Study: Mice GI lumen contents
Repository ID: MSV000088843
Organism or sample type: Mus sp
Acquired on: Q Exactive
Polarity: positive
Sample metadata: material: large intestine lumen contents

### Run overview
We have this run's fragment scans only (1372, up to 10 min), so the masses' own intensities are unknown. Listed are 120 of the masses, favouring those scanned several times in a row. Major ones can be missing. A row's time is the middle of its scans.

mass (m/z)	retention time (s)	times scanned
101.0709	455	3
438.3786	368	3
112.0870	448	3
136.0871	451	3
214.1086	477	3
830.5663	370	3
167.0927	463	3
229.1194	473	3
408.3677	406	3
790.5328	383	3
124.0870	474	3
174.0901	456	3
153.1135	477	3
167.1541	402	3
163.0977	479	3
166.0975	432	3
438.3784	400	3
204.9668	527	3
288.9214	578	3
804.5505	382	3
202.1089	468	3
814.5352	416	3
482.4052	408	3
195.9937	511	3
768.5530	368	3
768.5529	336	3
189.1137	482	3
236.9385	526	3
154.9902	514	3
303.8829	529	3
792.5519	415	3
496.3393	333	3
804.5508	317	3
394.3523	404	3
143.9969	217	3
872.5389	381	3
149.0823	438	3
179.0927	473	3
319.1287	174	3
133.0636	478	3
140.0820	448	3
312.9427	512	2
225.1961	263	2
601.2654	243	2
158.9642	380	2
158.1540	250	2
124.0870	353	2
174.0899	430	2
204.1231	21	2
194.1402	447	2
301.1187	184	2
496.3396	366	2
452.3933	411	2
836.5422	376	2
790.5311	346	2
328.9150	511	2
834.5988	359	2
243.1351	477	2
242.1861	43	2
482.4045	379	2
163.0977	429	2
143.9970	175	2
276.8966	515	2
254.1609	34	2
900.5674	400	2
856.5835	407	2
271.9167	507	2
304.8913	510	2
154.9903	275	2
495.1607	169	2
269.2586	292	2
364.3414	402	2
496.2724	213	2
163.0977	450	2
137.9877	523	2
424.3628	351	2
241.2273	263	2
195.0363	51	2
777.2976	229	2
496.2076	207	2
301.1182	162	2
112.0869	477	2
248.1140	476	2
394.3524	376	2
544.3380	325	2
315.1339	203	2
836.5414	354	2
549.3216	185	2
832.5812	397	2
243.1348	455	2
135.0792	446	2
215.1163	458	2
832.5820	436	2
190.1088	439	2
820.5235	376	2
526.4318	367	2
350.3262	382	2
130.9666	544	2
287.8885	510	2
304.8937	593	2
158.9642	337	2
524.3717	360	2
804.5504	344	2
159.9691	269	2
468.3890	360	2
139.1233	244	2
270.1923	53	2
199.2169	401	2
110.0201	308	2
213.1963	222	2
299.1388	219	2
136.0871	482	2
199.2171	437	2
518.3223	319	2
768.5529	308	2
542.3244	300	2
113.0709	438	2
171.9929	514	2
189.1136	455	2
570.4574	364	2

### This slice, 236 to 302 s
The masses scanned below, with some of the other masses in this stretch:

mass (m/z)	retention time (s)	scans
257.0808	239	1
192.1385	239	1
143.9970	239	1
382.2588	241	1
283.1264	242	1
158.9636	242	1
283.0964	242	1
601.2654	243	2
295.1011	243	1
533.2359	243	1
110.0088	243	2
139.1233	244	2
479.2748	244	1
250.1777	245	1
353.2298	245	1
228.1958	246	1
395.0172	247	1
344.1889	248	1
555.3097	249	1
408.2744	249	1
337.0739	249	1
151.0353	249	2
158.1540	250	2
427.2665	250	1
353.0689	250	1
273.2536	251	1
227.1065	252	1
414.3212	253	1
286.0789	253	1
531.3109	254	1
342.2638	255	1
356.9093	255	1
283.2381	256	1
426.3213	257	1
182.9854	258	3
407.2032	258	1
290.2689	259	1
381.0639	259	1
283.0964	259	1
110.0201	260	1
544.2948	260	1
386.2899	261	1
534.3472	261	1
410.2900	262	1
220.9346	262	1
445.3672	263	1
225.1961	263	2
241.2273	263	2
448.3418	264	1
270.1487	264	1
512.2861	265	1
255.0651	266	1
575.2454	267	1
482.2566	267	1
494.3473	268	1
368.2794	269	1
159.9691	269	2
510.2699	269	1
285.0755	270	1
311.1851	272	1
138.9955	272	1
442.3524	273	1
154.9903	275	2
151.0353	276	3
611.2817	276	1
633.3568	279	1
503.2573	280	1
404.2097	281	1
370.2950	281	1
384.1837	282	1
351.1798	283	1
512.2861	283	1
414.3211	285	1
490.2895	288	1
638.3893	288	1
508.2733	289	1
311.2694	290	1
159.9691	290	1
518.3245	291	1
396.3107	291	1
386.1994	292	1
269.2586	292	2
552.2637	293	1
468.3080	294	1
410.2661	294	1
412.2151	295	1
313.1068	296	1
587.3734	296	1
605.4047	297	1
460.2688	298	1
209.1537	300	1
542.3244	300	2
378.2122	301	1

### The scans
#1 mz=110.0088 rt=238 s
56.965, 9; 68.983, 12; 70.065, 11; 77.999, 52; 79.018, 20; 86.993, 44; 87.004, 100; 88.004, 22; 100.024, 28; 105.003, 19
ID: Likely magnesium adduct ion: MgC3H4NO2+.

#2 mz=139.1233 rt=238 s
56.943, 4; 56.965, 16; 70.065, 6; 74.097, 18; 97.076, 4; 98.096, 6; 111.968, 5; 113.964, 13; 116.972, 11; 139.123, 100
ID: Ion formula probably C8H15N2+. This spectrum alone may not be enough to confirm it.

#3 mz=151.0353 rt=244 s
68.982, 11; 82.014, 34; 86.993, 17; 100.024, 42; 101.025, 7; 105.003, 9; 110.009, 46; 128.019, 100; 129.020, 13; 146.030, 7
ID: Likely magnesium adduct ion: MgC5H7N2O2+.

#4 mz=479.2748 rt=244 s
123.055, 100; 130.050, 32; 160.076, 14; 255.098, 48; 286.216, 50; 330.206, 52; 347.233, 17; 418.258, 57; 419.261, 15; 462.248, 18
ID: The ion is C25H39N2O7+.
Peak assignments: 123.055 C6H7N2O+ | 130.050 C5H8NO3+ | 160.076 C10H10NO+ | 255.098 C11H15N2O5+ | 286.216 C19H28NO+ | 330.206 C20H28NO3+ | 347.233 C20H31N2O3+ | 418.258 C24H36NO5+ (CH3NO2 lost) | 462.248 C25H36NO7+ (NH3 lost)

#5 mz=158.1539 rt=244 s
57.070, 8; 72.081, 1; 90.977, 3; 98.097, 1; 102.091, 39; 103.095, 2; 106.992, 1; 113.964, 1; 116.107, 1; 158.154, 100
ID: C9H20NO+; most likely C9H19NO as [M+H]+. No structure assigned.
Peak assignments: 57.070 C4H9+ | 102.091 C5H12NO+ (C4H8 lost) | 158.154 precursor

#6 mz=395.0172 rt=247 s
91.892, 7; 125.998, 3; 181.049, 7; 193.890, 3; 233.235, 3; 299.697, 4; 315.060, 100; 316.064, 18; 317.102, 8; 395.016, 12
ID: Neutral losses: SO3 to 315.060. Candidate ion formulas, none certain: C15H11N2O9S+ 0.39.

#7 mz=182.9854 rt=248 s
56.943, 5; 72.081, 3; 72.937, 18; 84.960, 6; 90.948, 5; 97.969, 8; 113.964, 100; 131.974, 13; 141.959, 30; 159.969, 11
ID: Likely inorganic or metal-containing ion.

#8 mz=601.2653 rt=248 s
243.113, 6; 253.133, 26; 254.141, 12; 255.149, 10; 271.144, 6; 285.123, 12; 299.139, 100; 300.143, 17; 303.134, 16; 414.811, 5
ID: C33H37N4O7+; most likely C33H36N4O7 as [M+H]+. No structure assigned. Likely class: Tetrapyrroles and derivatives.
Peak assignments: 243.113 C14H15N2O2+ | 253.133 C16H17N2O+ | 254.141 C16H18N2O+• | 255.149 C16H19N2O+ | 271.144 C16H19N2O2+ | 285.123 C16H17N2O3+ | 299.139 C17H19N2O3+ | 303.134 C16H19N2O4+

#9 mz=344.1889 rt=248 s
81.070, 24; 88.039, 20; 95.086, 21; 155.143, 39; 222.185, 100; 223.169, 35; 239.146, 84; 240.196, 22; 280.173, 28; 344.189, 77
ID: C17H30NO4S+; most likely C17H29NO4S as [M+H]+. No structure assigned. Likely class: Carboxylic acids and derivatives.
Peak assignments: 81.070 C6H9+ | 88.039 C3H6NO2+ | 95.086 C7H11+ | 155.143 C10H19O+ | 222.185 C14H24NO+ | 223.169 C14H23O2+ | 239.146 C14H23OS+ | 240.196 C14H26NO2+ | 280.173 C16H26NOS+ (CH2O2 + H2O lost) | 344.189 precursor

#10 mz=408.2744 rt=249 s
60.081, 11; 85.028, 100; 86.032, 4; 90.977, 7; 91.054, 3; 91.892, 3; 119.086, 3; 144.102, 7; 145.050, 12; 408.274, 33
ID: [M+H]+ of CAR 16:4;O, C23H37NO5 (rule-based lipid annotation).
Peak assignments: 60.081 C3H10N+ | 85.028 C4H5O2+ | 144.102 C7H14NO2+ | 145.050 C6H9O4+ | 408.274 precursor

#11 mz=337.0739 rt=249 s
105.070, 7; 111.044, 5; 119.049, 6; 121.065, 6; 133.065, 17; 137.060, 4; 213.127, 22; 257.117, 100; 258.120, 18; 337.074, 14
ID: Formula only (level 4): C16H16O6S, [M+H]+.
Peak assignments: 105.070 C8H9+ | 111.044 C6H7O2+ | 119.049 C8H7O+ | 121.065 C8H9O+ | 133.065 C9H9O+ | 137.060 C8H9O2+ | 213.127 C15H17O+ | 257.117 C16H17O3+ (SO3 lost) | 337.074 precursor

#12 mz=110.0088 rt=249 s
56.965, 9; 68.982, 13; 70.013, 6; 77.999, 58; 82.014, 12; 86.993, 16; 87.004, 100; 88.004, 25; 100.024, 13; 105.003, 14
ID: Likely magnesium adduct ion: MgC3H4NO2+. A better scan would help confirm this.

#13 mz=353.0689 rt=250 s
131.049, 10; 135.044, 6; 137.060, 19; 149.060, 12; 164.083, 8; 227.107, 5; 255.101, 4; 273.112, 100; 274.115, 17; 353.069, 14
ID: C16H17O7S+; most likely C16H16O7S as [M+H]+. No structure assigned. Likely class: Stilbenes.
Peak assignments: 131.049 C9H7O+ | 135.044 C8H7O2+ | 137.060 C8H9O2+ | 149.060 C9H9O2+ | 227.107 C15H15O2+ | 255.101 C16H15O3+ (H2O4S lost) | 273.112 C16H17O4+ (SO3 lost) | 353.069 precursor

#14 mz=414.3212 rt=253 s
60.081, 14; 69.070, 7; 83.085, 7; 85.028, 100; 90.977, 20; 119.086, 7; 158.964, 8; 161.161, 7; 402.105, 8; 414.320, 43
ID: Fragments are those of a acylcarnitine. Mass fits CAR 16:1;O, C23H43NO5, as [M+H]+. The places of the oxygens and of any double bond are not determined.
Peak assignments: 60.081 C3H10N+ | 69.070 C5H9+ | 83.085 C6H11+ | 85.028 C4H5O2+ | 119.086 C9H11+ | 414.320 precursor

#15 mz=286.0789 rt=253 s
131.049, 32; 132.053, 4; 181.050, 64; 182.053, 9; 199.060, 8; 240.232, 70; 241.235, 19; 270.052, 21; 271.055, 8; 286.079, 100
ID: Ion formula probably C16H13O5+. What was isolated is the M+1 isotope of that ion.

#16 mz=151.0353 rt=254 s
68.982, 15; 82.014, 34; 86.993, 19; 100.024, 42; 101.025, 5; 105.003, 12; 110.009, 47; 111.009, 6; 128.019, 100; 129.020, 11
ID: Likely magnesium adduct ion: MgC5H7N2O2+.

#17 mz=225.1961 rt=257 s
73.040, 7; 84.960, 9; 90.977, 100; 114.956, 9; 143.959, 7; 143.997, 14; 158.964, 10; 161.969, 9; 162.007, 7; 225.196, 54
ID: The ion is C13H25N2O+. A better scan would help confirm this. Much of the strong signal is not assigned to this ion.

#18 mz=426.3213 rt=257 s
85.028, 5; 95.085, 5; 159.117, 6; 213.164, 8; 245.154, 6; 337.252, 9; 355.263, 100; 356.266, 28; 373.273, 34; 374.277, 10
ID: [M+NH4]+, C24H40O5, CC12CCC(O)CC1CC(O)C1C2CC(O)C2(C)C(C(C)CCC(=O)O)CCC12, cholic acid [level 2]. Belongs to Lipids and lipid-like molecules > Steroids and steroid derivatives.
Peak assignments: 95.085 C7H11+ | 159.117 C12H15+ | 213.164 C16H21+ | 337.252 C24H33O+ | 355.263 C24H35O2+ | 373.273 C24H37O3+ (2 H2O + NH3 lost)

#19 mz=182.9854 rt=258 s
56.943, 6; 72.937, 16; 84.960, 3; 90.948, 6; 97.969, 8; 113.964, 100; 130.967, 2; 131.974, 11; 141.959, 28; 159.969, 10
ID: Likely inorganic or metal-containing ion.

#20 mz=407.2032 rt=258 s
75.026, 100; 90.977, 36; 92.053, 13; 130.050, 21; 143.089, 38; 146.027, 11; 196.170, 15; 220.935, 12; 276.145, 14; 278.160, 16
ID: Neutral losses: C5H7NO3 to 278.160. By mass alone: 130.050 C5H8NO3+.

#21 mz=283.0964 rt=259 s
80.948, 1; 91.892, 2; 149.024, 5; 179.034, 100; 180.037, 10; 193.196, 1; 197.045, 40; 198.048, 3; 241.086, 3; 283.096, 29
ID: C17H15O4+; most likely C17H14O4 as [M+H]+. No structure assigned.
Peak assignments: 149.024 C8H5O3+ | 179.034 C9H7O4+ | 283.096 precursor

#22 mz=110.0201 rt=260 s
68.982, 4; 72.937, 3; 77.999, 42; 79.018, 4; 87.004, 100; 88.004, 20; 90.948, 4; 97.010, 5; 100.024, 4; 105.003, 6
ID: Likely inorganic or metal-containing ion.

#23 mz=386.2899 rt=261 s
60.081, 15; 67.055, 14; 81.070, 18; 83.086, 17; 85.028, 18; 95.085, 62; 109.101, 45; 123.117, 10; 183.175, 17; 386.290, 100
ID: The ion is C21H40NO5+.
Peak assignments: 60.081 C3H10N+ | 67.055 C5H7+ | 81.070 C6H9+ | 83.086 C6H11+ | 85.028 C4H5O2+ | 95.085 C7H11+ | 109.101 C8H13+ | 123.117 C9H15+ | 183.175 C12H23O+ | 386.290 precursor

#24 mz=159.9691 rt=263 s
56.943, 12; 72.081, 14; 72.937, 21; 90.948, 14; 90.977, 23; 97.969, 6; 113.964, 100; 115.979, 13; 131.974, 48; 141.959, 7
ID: Likely inorganic or metal-containing ion.

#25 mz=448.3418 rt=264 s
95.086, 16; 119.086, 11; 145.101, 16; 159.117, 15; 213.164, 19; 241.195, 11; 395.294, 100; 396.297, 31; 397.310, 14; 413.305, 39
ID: C27H46NO4+; most likely C27H42O4 as [M+NH4]+. No structure assigned. Likely class: Steroids and steroid derivatives.
Peak assignments: 95.086 C7H11+ | 119.086 C9H11+ | 145.101 C11H13+ | 159.117 C12H15+ | 213.164 C16H21+ | 241.195 C18H25+ | 395.294 C27H39O2+ (2 H2O + NH3 lost) | 413.305 C27H41O3+ (H2O + NH3 lost)

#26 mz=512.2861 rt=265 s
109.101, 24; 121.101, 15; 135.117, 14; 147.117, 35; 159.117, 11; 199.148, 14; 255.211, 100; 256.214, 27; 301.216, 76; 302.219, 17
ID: By mass alone: 159.117 C12H15+, 147.117 C11H15+, 135.117 C10H15+, 121.101 C9H13+, 109.101 C8H13+.

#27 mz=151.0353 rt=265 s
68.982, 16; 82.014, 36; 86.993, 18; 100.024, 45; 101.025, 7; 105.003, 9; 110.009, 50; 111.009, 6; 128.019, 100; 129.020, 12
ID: Likely magnesium adduct ion: MgC5H7N2O2+.

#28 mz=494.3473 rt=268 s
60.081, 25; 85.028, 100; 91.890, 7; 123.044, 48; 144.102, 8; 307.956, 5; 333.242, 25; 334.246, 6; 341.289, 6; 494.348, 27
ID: Level 3: CAR 21:4;O2 | C28H47NO6 | [M+H]+.
Peak assignments: 60.081 C3H10N+ | 85.028 C4H5O2+ | 123.044 C7H7O2+ | 144.102 C7H14NO2+ | 333.242 C21H33O3+ | 494.348 precursor

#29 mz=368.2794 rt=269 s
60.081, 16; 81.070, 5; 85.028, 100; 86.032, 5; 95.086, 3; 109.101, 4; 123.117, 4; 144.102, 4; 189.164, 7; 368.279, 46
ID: Lipid: CAR 14:2 (C21H37NO4, [M+H]+). The chain is known only by its carbons and double bonds.
Peak assignments: 60.081 C3H10N+ | 81.070 C6H9+ | 85.028 C4H5O2+ | 109.101 C8H13+ | 189.164 C14H21+ | 368.279 precursor

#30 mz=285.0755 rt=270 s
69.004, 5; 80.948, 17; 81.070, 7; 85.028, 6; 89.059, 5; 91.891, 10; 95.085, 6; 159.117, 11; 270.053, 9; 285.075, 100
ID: C16H13O5+; most likely C16H12O5 as [M+H]+. No structure assigned.

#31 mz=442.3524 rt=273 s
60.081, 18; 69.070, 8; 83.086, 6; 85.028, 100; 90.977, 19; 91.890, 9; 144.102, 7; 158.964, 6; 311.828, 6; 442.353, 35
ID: CAR 18:1;O, C25H47NO5, [M+H]+; acylcarnitine by its class-specific fragments.
Peak assignments: 60.081 C3H10N+ | 69.070 C5H9+ | 83.086 C6H11+ | 85.028 C4H5O2+ | 144.102 C7H14NO2+ | 442.353 precursor

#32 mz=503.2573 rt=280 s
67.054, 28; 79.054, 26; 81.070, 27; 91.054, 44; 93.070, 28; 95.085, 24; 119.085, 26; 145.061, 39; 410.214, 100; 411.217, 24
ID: Candidate ion formulas, none certain: C27H39N2O5S+ 0.73. Assuming C27H39N2O5S+: assigned ions: 410.214 C25H32NO2S+, 145.061 C5H9N2O3+, 119.085 C9H11+, 95.085 C7H11+, 93.070 C7H9+, 91.054 C7H7+, 81.070 C6H9+, 79.054 C6H7+, 67.054 C5H7+.

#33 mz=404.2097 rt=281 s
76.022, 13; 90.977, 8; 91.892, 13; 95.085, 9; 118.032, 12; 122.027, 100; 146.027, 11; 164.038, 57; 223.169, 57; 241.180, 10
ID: C19H34NO6S+; most likely C19H33NO6S as [M+H]+. No structure assigned. Likely class: Carboxylic acids and derivatives.
Peak assignments: 76.022 C2H6NS+ | 95.085 C7H11+ | 118.032 C4H8NOS+ | 122.027 C3H8NO2S+ | 146.027 C5H8NO2S+ | 164.038 C5H10NO3S+ | 223.169 C14H23O2+ | 241.180 C14H25O3+

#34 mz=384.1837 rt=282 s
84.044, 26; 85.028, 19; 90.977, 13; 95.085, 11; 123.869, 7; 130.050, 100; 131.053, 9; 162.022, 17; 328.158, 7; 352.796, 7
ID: Ion formula probably C19H30NO5S+.
Peak assignments: 84.044 C4H6NO+ | 85.028 C4H5O2+ | 95.085 C7H11+ | 130.050 C5H8NO3+ | 162.022 C5H8NO3S+ | 328.158 C16H26NO4S+ (C3H4O lost)

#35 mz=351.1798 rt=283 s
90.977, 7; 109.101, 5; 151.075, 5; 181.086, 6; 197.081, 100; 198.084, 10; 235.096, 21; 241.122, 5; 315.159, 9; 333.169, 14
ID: C19H27O6+; most likely C19H26O6 as [M+H]+. No structure assigned.
Peak assignments: 109.101 C8H13+ | 151.075 C9H11O2+ | 181.086 C10H13O3+ | 197.081 C10H13O4+ | 235.096 C13H15O4+ | 241.122 C16H17O2+ | 315.159 C19H23O4+ (2 H2O lost) | 333.169 C19H25O5+ (H2O lost)

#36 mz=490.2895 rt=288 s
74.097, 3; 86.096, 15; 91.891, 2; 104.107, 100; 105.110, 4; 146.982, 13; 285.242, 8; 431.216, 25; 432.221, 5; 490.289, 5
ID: Lipid LPC 14:0 (C22H46NO7P, [M+Na]+), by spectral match. The spectrum gives chain length, not branching or attachment site. Class: lysophosphatidylcholine.
Peak assignments: 86.096 C5H12N+ | 104.107 C5H14NO+ | 146.982 C2H5NaO4P+ | 285.242 C17H33O3+ | 431.216 C19H37NaO7P+ (C3H9N lost) | 490.289 precursor

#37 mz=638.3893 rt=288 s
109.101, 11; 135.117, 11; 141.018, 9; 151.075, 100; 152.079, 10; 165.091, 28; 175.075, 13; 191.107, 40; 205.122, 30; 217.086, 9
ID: C34H56NO10+; most likely C34H52O10 as [M+NH4]+. No structure assigned. Likely class: Prenol lipids.
Peak assignments: 109.101 C8H13+ | 135.117 C10H15+ | 141.018 C6H5O4+ | 151.075 C9H11O2+ | 165.091 C10H13O2+ | 175.075 C11H11O2+ | 191.107 C12H15O2+ | 205.122 C13H17O2+ | 217.086 C13H13O3+

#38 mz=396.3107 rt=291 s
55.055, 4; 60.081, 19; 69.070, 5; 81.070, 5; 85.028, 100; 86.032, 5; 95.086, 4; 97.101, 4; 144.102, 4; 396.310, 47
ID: The ion is C23H42NO4+. Likely class: Fatty Acyls.
Peak assignments: 55.055 C4H7+ | 60.081 C3H10N+ | 69.070 C5H9+ | 81.070 C6H9+ | 85.028 C4H5O2+ | 95.086 C7H11+ | 144.102 C7H14NO2+ | 396.310 precursor

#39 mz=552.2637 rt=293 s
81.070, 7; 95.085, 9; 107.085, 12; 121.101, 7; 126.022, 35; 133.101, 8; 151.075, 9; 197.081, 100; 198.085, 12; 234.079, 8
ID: By mass alone: 133.101 C10H13+, 121.101 C9H13+, 107.085 C8H11+, 95.085 C7H11+, 81.070 C6H9+.

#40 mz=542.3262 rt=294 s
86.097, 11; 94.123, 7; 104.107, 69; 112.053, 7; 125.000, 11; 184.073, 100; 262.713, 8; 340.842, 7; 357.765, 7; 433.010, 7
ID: LPC 20:5, C28H48NO7P, [M+H]+; lysophosphatidylcholine by its class-specific fragments. The chain is known only by its carbons and double bonds.
Peak assignments: 86.097 C5H12N+ | 104.107 C5H14NO+ | 125.000 C2H6O4P+ | 184.073 C5H15NO4P+

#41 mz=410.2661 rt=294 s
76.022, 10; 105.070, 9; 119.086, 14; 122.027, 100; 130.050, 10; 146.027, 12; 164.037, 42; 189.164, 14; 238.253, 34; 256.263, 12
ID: By mass alone: 130.050 C5H8NO3+, 119.086 C9H11+, 105.070 C8H9+.

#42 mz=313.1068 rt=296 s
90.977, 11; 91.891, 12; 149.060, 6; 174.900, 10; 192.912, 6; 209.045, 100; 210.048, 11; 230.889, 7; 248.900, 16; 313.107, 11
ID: Ion formula probably C18H17O5+.
Possible structures for C18H16O5 [M+H]+ (probability): 6-formyl-8-methyl-7-O-methylpinocembrin, COc1c(C)c2c(c(O)c1C=O)C(=O)CC(c1ccccc1)O2 6% | 5,7-Dimethoxy-8-formylflavanone, COc1cc(OC)c2c(c1C=O)OC(c1ccccc1)CC2=O 4% | COc1c(C)c(O)c(C=O)c(O)c1C(=O)C=Cc1ccccc1 3% | none of these 87%
Peak assignments: 149.060 C9H9O2+ | 209.045 C10H9O5+ | 313.107 precursor

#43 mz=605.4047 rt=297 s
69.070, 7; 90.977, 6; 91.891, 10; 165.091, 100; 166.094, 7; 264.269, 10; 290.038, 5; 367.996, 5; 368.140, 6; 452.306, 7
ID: Ion formula probably C35H57O8+. Likely class: Prenol lipids.
Peak assignments: 69.070 C5H9+ | 165.091 C10H13O2+

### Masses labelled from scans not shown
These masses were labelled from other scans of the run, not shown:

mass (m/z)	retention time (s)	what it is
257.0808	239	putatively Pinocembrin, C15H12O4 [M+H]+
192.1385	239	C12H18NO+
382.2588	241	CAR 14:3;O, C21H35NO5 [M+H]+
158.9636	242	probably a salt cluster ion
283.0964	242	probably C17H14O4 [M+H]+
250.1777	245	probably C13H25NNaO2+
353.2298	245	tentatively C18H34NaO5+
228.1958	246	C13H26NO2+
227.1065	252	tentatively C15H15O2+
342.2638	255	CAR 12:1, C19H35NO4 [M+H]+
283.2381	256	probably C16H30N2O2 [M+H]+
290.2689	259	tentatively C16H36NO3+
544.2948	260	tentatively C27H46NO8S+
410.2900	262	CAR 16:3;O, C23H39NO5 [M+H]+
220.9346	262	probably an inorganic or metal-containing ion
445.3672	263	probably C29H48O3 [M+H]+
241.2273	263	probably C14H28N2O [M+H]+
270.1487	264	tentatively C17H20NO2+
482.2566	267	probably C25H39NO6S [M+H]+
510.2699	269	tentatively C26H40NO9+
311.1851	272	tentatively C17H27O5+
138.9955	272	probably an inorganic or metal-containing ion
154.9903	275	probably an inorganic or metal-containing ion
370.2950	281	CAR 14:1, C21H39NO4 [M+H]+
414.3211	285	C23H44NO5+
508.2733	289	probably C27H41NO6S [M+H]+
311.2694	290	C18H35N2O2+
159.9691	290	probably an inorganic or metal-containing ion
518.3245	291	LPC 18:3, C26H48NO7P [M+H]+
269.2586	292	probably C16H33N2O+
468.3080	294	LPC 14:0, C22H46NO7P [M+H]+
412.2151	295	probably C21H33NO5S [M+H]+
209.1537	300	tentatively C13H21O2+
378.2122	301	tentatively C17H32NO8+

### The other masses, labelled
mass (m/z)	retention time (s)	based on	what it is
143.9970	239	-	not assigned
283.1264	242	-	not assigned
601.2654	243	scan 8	probably C33H36N4O7 [M+H]+
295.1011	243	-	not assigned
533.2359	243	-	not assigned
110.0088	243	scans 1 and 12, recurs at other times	probably a magnesium adduct ion (perhaps background, or a peak's tail)
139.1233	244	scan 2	tentatively C8H15N2+
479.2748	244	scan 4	C25H39N2O7+
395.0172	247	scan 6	not assigned
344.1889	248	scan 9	probably C17H29NO4S [M+H]+
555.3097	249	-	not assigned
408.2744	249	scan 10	CAR 16:4;O, C23H37NO5 [M+H]+
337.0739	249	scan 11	probably C16H16O6S [M+H]+
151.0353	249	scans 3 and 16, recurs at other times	probably a magnesium adduct ion (perhaps background, or a peak's tail)
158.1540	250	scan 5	probably C9H19NO [M+H]+
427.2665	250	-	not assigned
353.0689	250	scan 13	probably C16H16O7S [M+H]+
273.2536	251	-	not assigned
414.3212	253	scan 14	CAR 16:1;O, C23H43NO5 [M+H]+
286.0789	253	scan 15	perhaps an isotope peak of C16H13O5+
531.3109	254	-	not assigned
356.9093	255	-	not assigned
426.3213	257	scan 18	putatively cholic acid, C24H40O5 [M+NH4]+
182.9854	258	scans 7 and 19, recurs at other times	probably an inorganic or metal-containing ion (perhaps background, or a peak's tail)
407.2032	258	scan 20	not assigned
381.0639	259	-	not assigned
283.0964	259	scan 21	probably C17H14O4 [M+H]+
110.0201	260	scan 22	probably an inorganic or metal-containing ion
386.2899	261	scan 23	C21H40NO5+
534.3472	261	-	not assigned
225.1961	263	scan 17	probably C13H25N2O+ (the spectrum may be mixed)
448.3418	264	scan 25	probably C27H42O4 [M+NH4]+
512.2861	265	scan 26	not assigned
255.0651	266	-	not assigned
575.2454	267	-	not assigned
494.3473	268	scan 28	CAR 21:4;O2, C28H47NO6 [M+H]+
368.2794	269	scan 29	CAR 14:2, C21H37NO4 [M+H]+
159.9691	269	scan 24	probably an inorganic or metal-containing ion
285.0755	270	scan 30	probably C16H12O5 [M+H]+
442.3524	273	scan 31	CAR 18:1;O, C25H47NO5 [M+H]+
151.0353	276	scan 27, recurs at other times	probably a magnesium adduct ion (perhaps background, or a peak's tail)
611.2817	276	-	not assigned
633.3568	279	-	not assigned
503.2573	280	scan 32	not assigned
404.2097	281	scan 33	probably C19H33NO6S [M+H]+
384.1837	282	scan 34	tentatively C19H30NO5S+
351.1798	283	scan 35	probably C19H26O6 [M+H]+
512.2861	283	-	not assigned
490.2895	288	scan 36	putatively LPC 14:0, C22H46NO7P [M+Na]+
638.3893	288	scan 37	probably C34H52O10 [M+NH4]+
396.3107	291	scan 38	C23H42NO4+
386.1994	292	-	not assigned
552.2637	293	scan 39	not assigned
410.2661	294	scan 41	not assigned
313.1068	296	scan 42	tentatively C18H17O5+
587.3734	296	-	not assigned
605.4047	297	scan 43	tentatively C35H57O8+
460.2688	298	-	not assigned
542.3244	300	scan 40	LPC 20:5, C28H48NO7P [M+H]+